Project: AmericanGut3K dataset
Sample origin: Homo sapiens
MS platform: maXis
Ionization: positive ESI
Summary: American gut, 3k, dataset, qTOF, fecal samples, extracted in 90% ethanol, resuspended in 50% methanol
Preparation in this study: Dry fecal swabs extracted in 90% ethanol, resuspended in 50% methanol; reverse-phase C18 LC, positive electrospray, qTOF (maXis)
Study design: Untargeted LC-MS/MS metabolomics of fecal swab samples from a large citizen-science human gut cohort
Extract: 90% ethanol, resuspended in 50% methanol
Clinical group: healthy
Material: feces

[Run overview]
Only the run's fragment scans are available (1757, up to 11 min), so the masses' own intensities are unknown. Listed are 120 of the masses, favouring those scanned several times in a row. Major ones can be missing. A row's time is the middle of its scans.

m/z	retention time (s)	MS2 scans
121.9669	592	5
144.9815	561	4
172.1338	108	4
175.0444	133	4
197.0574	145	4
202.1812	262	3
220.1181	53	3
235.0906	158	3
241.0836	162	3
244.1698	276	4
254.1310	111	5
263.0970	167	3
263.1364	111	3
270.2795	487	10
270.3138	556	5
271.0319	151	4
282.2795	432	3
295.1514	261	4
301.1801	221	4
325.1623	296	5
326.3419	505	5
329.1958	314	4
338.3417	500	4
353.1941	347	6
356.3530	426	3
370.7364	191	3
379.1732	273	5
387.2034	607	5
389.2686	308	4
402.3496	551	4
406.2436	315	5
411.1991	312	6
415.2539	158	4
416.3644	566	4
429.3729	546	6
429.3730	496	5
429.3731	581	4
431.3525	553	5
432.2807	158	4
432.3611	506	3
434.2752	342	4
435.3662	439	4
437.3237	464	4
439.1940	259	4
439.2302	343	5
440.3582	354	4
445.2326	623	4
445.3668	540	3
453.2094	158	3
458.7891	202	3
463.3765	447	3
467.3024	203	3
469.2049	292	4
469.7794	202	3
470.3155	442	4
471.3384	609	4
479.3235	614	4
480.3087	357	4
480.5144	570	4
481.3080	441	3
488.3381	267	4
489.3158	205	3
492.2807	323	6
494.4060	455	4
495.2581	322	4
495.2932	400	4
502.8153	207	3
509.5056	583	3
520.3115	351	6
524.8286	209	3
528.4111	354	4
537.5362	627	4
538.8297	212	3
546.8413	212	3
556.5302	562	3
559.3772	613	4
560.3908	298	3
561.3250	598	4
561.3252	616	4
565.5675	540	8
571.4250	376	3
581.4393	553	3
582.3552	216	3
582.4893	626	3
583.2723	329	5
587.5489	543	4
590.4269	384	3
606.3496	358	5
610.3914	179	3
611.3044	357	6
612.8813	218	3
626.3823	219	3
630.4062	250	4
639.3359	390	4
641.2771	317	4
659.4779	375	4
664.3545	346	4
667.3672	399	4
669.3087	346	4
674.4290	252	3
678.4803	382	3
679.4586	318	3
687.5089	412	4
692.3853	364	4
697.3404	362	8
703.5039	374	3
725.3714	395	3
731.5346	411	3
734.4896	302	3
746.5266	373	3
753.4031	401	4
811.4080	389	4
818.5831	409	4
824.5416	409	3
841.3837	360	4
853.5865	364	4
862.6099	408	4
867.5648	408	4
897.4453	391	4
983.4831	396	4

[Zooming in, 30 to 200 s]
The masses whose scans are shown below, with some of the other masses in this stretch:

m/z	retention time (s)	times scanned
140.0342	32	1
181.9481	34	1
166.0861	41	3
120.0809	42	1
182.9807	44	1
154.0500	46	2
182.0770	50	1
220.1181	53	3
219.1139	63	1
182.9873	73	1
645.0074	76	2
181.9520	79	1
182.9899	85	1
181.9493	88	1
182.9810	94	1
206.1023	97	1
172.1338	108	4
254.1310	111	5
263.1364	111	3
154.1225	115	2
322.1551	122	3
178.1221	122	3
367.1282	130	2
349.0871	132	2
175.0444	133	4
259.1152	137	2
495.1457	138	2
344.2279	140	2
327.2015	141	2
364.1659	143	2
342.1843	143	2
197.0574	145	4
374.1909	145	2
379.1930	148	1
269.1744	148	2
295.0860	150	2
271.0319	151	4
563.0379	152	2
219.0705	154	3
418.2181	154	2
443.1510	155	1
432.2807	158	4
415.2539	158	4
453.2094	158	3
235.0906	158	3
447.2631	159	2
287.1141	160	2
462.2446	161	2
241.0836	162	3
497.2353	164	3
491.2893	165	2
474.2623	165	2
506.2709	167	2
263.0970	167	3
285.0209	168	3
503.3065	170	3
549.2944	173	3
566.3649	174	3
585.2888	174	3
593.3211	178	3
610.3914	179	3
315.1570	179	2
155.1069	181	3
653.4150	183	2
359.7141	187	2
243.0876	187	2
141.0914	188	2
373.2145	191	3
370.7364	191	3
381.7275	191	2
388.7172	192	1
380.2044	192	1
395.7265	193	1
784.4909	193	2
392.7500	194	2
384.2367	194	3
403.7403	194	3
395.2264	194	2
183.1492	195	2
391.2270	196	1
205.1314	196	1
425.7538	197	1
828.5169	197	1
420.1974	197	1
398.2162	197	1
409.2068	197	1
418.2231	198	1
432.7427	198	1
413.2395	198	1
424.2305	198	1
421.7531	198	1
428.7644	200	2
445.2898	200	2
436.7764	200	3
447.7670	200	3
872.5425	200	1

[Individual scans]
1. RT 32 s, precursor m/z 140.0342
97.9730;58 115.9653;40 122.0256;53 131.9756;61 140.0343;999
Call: Composition C6H6NO3+; not identified further.

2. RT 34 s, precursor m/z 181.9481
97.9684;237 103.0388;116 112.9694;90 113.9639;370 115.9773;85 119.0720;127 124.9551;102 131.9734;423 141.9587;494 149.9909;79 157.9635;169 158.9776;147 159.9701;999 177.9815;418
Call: Reads as inorganic or metal-containing ion.

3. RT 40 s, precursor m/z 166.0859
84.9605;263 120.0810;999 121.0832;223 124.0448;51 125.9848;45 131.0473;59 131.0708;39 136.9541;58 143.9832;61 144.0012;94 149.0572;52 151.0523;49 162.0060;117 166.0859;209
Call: Mass differences fit CH2O2 to 120.0810. Phenylalanine, NC(Cc1ccccc1)C(=O)O; C9H11NO2, [M+H]+. No standard was run. Likely class: Carboxylic acids and derivatives. A better scan would help confirm this.
Possible structures for C9H11NO2 [M+H]+ (probability): Phenylalanine, NC(Cc1ccccc1)C(=O)O (0.90); other (0.10)

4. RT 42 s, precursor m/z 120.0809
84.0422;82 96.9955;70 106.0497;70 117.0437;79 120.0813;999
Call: Tentative composition C8H10N+. Possibly formed in the source.

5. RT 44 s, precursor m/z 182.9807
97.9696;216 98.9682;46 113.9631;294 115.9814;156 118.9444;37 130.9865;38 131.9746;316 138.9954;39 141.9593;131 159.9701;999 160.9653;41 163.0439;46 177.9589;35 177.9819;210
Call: Reads as inorganic or metal-containing ion.

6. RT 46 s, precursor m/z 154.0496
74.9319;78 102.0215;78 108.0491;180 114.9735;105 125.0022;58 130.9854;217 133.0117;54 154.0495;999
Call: Composition C7H8NO3+; not identified further. A better scan would help confirm this.

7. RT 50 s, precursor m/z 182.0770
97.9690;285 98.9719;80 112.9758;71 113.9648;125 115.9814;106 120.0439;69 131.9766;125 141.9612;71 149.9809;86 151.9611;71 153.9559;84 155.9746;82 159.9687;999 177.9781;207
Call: Reads as inorganic or metal-containing ion.

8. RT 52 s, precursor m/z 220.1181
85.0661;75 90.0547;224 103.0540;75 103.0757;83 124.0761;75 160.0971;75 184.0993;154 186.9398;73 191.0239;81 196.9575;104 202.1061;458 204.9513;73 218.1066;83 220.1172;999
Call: Mass differences fit H2O to 202.1061, C2H4O2 to 160.0971. Assigned product ions: 202.1061 C9H16NO4+, 160.0971 C7H14NO3+, 124.0761 C7H10NO+, 103.0757 C5H11O2+, 103.0540 C8H7+, 90.0547 C3H8NO2+. Tentatively pantothenic acid, CC(C)(CO)C(O)C(=O)NCCC(=O)O or a related isomer (C9H17NO5, [M+H]+).
Possible structures for C9H17NO5 [M+H]+ (probability): pantothenic acid, CC(C)(CO)C(O)C(=O)NCCC(=O)O (0.43); other (0.57)

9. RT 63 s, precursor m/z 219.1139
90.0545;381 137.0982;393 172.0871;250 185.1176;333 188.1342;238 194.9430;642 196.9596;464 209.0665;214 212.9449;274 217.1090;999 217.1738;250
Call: Tentative composition C12H15N2O2+. A better scan would help confirm this.

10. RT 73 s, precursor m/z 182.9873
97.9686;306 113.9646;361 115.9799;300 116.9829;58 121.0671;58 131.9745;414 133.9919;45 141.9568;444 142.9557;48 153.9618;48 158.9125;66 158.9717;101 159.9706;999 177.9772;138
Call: Reads as inorganic or metal-containing ion.

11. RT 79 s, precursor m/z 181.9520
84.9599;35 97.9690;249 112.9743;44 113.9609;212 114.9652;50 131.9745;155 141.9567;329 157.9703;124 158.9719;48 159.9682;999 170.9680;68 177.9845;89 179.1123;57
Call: Reads as inorganic or metal-containing ion.

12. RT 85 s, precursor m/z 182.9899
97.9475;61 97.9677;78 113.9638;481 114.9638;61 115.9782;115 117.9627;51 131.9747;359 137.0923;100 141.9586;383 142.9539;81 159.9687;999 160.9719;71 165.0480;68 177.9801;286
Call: Reads as inorganic or metal-containing ion.

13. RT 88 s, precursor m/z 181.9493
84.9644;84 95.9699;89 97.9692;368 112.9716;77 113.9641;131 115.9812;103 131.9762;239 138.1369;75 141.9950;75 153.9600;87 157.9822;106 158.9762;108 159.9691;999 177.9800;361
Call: Reads as inorganic or metal-containing ion.

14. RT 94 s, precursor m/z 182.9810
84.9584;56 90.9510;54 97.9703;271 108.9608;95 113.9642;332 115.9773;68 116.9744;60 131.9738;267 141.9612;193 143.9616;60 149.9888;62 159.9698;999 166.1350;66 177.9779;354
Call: Reads as inorganic or metal-containing ion. A better scan would help confirm this.

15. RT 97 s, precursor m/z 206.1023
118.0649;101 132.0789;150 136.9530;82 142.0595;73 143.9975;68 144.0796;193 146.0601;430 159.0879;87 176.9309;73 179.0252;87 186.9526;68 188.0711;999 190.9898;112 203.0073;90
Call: Tentative composition C8H16NO5+. This ion alone may not settle the call. Much of the strong signal is not assigned to this ion.

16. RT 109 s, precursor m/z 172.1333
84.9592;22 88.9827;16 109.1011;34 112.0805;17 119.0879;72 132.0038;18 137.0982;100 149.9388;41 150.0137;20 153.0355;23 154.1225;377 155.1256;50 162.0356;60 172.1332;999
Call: Mass differences fit H2O to 154.1225. Tentatively gabapentin, NCC1(CC(=O)O)CCCCC1 or a related isomer (C9H17NO2, [M+H]+). A better scan would help confirm this.
Possible structures for C9H17NO2 [M+H]+ (probability): gabapentin, NCC1(CC(=O)O)CCCCC1 (0.35); other (0.65)

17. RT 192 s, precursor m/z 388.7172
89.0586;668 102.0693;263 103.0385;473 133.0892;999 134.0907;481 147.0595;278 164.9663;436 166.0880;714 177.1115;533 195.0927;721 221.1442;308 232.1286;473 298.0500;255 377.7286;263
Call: Fragments with one fitting formula: 103.0385 C4H7O3+, 89.0586 C4H9O2+. Commonly read as 89.0586 (polyethylene glycol unit), though other structures fit. No formula scored well. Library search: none.

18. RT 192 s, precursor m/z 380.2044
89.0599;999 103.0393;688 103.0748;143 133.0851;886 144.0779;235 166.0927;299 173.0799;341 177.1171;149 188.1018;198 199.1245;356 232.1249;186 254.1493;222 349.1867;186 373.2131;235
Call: Reads as magnesium adduct ion (MgC17H30N3O5+).

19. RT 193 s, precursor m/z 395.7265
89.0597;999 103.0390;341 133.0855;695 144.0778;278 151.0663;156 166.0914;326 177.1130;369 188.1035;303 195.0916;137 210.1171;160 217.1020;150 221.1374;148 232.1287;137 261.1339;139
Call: Fragments with one fitting formula: 103.0390 C4H7O3+, 89.0597 C4H9O2+. Commonly read as 89.0597 (polyethylene glycol unit), though other structures fit. No formula scored well. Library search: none.

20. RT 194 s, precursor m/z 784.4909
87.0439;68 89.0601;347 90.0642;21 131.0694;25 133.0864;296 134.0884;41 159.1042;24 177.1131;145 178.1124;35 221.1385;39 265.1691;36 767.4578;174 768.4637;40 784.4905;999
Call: Fragments: 767.4578 C34H71O18+, 221.1385 C10H21O5+, 131.0694 C6H11O3+, 89.0601 C4H9O2+, 87.0439 C4H7O2+. [M+NH4]+ of C34H70O18, probably HO-PEG17-OH, OCCOCCOCCOCCOCCOCCOCCOCCOCCOCCOCCOCCOCCOCCOCCOCCOCCO.
Possible structures for C34H70O18 [M+NH4]+ (probability): HO-PEG17-OH, OCCOCCOCCOCCOCCOCCOCCOCCOCCOCCOCCOCCOCCOCCOCCOCCOCCO (0.79); other (0.21)

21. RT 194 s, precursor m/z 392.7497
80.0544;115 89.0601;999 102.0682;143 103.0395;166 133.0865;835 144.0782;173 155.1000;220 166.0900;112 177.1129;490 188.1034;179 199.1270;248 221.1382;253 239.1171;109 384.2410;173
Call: Fragments with one fitting formula: 103.0395 C4H7O3+, 89.0601 C4H9O2+. Commonly read as 89.0601 (polyethylene glycol unit), though other structures fit. No formula scored well. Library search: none.

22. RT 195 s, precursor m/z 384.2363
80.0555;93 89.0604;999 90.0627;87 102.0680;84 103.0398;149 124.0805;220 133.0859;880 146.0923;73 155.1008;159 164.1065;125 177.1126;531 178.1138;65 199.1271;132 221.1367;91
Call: C20H34NO6+; most likely C20H33NO6 as [M+H]+. No structure assigned. A better scan would help confirm this.

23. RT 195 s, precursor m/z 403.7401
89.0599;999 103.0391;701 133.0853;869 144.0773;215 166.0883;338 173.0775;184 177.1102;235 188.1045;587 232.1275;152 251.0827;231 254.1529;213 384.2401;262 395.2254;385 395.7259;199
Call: Fragments with one fitting formula: 103.0391 C4H7O3+, 89.0599 C4H9O2+. Commonly read as 89.0599 (polyethylene glycol unit), though other structures fit. No formula scored well. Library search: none.

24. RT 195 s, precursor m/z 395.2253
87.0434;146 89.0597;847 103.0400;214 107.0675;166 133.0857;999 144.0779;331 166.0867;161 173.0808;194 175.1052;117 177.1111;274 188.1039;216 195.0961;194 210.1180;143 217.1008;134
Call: Fragments with one fitting formula: 89.0597 C4H9O2+, 87.0434 C4H7O2+. Commonly read as 89.0597 (polyethylene glycol unit), though other structures fit. No formula scored well. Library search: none.

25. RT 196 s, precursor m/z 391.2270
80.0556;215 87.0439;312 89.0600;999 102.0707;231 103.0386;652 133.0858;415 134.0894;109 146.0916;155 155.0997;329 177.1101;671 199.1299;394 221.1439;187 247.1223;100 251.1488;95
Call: Reads as magnesium adduct ion (MgC14H36N2O7Na+).

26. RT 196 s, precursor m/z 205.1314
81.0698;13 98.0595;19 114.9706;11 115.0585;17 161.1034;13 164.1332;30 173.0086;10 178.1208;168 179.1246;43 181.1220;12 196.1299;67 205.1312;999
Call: Mass differences fit HCN to 178.1208. Tentative composition C10H18N2NaO+.

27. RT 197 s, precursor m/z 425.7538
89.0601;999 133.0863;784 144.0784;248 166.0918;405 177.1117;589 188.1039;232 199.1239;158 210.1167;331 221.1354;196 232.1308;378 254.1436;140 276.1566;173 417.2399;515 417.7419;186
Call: Fragments with one fitting formula: 89.0601 C4H9O2+. Commonly read as 89.0601 (polyethylene glycol unit), though other structures fit. No formula scored well. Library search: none.

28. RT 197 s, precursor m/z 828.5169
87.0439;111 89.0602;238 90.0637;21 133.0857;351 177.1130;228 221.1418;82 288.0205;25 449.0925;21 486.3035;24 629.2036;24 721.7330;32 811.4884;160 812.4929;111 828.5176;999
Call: Mass differences fit NH3 to 811.4884. Tentative composition C36H78NO19+.

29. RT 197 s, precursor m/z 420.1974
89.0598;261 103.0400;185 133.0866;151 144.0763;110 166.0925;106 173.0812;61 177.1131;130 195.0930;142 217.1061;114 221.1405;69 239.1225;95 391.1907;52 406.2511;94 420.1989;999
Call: Fragments with one fitting formula: 89.0598 C4H9O2+. Commonly read as 89.0598 (polyethylene glycol unit), though other structures fit. No formula scored well. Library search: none.

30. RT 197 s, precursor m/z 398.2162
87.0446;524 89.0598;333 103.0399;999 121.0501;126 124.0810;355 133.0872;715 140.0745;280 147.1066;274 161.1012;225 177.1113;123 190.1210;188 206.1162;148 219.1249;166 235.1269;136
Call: Fragments with one fitting formula: 89.0598 C4H9O2+, 87.0446 C4H7O2+. Commonly read as 89.0598 (polyethylene glycol unit), though other structures fit. No formula scored well. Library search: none.

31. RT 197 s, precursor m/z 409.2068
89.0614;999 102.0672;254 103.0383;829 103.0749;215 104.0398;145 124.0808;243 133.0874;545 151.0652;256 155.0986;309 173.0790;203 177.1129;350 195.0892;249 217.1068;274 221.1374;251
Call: Tentative composition C18H33O10+. A better scan would help confirm this. Much of the strong signal is not assigned to this ion.

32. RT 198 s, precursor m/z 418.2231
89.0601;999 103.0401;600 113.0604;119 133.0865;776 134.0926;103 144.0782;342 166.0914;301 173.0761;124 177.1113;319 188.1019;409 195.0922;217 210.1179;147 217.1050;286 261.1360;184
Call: Fragments with one fitting formula: 113.0604 C6H9O2+, 89.0601 C4H9O2+. Commonly read as 89.0601 (polyethylene glycol unit), though other structures fit. No formula scored well. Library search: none.

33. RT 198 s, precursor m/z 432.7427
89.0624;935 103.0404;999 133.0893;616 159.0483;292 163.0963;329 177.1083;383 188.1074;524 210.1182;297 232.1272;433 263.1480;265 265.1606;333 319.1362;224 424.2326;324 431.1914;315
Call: No formula scored well. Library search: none.

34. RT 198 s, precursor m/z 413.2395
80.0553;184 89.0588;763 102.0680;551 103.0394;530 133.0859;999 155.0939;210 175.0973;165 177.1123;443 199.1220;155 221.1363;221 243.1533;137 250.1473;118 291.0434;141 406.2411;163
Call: Tentative composition C18H37O10+. A better scan would help confirm this.

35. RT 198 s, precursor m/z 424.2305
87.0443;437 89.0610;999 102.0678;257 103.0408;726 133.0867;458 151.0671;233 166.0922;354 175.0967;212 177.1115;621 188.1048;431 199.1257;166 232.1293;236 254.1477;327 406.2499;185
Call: Fragments with one fitting formula: 87.0443 C4H7O2+. No formula scored well. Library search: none.

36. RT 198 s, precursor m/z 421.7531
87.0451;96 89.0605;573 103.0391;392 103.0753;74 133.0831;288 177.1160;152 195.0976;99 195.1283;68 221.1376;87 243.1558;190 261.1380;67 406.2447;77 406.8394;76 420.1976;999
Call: Fragments with one fitting formula: 103.0391 C4H7O3+, 89.0605 C4H9O2+. Commonly read as 89.0605 (polyethylene glycol unit), though other structures fit. No formula scored well. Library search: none.

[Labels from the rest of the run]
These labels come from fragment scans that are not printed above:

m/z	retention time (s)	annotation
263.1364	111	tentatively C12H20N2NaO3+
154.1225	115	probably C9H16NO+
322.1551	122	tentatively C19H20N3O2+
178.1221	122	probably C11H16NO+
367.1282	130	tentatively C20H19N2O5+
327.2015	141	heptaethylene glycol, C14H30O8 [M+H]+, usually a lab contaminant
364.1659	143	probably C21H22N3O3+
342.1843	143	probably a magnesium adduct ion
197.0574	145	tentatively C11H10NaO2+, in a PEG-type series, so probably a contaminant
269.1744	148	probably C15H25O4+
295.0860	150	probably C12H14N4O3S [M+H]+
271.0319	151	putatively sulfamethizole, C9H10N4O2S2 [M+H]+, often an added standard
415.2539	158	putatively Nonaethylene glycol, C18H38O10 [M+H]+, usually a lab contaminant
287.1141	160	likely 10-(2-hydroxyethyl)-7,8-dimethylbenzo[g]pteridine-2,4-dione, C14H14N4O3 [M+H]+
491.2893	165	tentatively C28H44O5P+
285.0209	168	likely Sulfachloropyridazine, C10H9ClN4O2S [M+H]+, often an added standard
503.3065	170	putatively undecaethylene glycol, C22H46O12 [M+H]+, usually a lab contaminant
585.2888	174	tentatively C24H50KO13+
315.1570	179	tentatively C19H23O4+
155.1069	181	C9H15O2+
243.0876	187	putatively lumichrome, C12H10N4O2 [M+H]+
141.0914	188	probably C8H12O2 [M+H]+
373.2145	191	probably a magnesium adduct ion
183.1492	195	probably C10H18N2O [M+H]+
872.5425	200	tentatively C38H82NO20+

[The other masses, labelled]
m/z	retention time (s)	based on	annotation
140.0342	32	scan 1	probably C6H6NO3+
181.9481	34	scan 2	probably an inorganic or metal-containing ion
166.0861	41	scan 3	likely Phenylalanine, C9H11NO2 [M+H]+
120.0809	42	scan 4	tentatively C8H10N+
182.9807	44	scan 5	probably an inorganic or metal-containing ion
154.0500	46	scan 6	probably C7H8NO3+
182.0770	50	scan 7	probably an inorganic or metal-containing ion
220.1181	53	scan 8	tentatively pantothenic acid or an isomer, C9H17NO5 [M+H]+
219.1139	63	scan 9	tentatively C12H15N2O2+
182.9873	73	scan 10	probably an inorganic or metal-containing ion
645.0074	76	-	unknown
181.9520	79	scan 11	probably an inorganic or metal-containing ion
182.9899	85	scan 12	probably an inorganic or metal-containing ion
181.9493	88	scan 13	probably an inorganic or metal-containing ion
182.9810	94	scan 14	probably an inorganic or metal-containing ion
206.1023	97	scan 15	tentatively C8H16NO5+ (the spectrum may be mixed)
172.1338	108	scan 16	tentatively gabapentin or an isomer, C9H17NO2 [M+H]+
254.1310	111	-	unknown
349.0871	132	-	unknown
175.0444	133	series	probably an ethoxylated polymer, one of a series 44.026 Da apart in neutral mass
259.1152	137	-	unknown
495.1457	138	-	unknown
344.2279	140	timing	probably [M+NH4]+ of the molecule that gives 327.2015 (heptaethylene glycol), usually a lab contaminant
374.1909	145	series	probably an ethoxylated polymer, one of a series 44.026 Da apart in neutral mass
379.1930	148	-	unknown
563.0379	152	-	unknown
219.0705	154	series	probably an ethoxylated polymer, one of a series 44.026 Da apart in neutral mass
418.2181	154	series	probably an ethoxylated polymer, one of a series 44.026 Da apart in neutral mass
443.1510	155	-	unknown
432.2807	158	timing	probably [M+NH4]+ of the molecule that gives 415.2539 (putatively Nonaethylene glycol), usually a lab contaminant
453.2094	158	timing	probably [M+K]+ of the molecule that gives 415.2539 (putatively Nonaethylene glycol), usually a lab contaminant
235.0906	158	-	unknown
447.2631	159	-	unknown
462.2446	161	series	probably an ethoxylated polymer, one of a series 44.026 Da apart in neutral mass
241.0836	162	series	probably an ethoxylated polymer, one of a series 44.026 Da apart in neutral mass
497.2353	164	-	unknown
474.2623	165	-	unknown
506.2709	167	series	probably an ethoxylated polymer, one of a series 44.026 Da apart in neutral mass
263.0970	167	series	probably an ethoxylated polymer, one of a series 44.026 Da apart in neutral mass
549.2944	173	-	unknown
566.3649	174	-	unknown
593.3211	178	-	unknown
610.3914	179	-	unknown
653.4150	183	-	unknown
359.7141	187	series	probably an ethoxylated polymer, one of a series 44.026 Da apart in neutral mass
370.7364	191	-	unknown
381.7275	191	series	probably an ethoxylated polymer, one of a series 44.026 Da apart in neutral mass
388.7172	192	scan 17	unknown
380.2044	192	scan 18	probably a magnesium adduct ion
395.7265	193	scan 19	unknown
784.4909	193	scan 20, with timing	likely HO-PEG17-OH, C34H70O18 [M+NH4]+, usually a lab contaminant, though it may just be [2M+NH4]+ of the molecule that gives 384.2367 (C20H33NO6)
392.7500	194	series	probably an ethoxylated polymer, one of a series 44.026 Da apart in neutral mass
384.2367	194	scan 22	probably C20H33NO6 [M+H]+
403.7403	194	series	probably an ethoxylated polymer, one of a series 44.026 Da apart in neutral mass
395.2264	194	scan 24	unknown
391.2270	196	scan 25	probably a magnesium adduct ion
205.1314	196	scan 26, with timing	probably [M+Na]+ of the molecule that gives 183.1492 (C10H18N2O)
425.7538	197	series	probably an ethoxylated polymer, one of a series 44.026 Da apart in neutral mass
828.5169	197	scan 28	tentatively C36H78NO19+
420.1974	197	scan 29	unknown
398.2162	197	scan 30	unknown
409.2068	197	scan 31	tentatively C18H33O10+ (the spectrum may be mixed)
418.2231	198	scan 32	unknown
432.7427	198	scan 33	unknown
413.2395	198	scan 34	tentatively C18H37O10+
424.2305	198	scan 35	unknown
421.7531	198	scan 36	unknown
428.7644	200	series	probably an ethoxylated polymer, one of a series 44.026 Da apart in neutral mass
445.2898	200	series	probably an ethoxylated polymer, one of a series 44.026 Da apart in neutral mass
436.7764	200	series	probably an ethoxylated polymer, one of a series 44.026 Da apart in neutral mass
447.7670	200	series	probably an ethoxylated polymer, one of a series 44.026 Da apart in neutral mass

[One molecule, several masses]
- At 141 s, 2 masses probably come from one molecule, heptaethylene glycol (C14H30O8), usually a lab contaminant: 327.2015 [M+H]+ and 344.2279 [M+NH4]+.
- At 158 s, 3 masses probably come from one molecule, putatively Nonaethylene glycol (C18H38O10), usually a lab contaminant: 415.2539 [M+H]+, 432.2807 [M+NH4]+ and 453.2094 [M+K]+.
- At 195 s, 2 masses probably come from one molecule, C10H18N2O: 183.1492 [M+H]+ and 205.1314 [M+Na]+.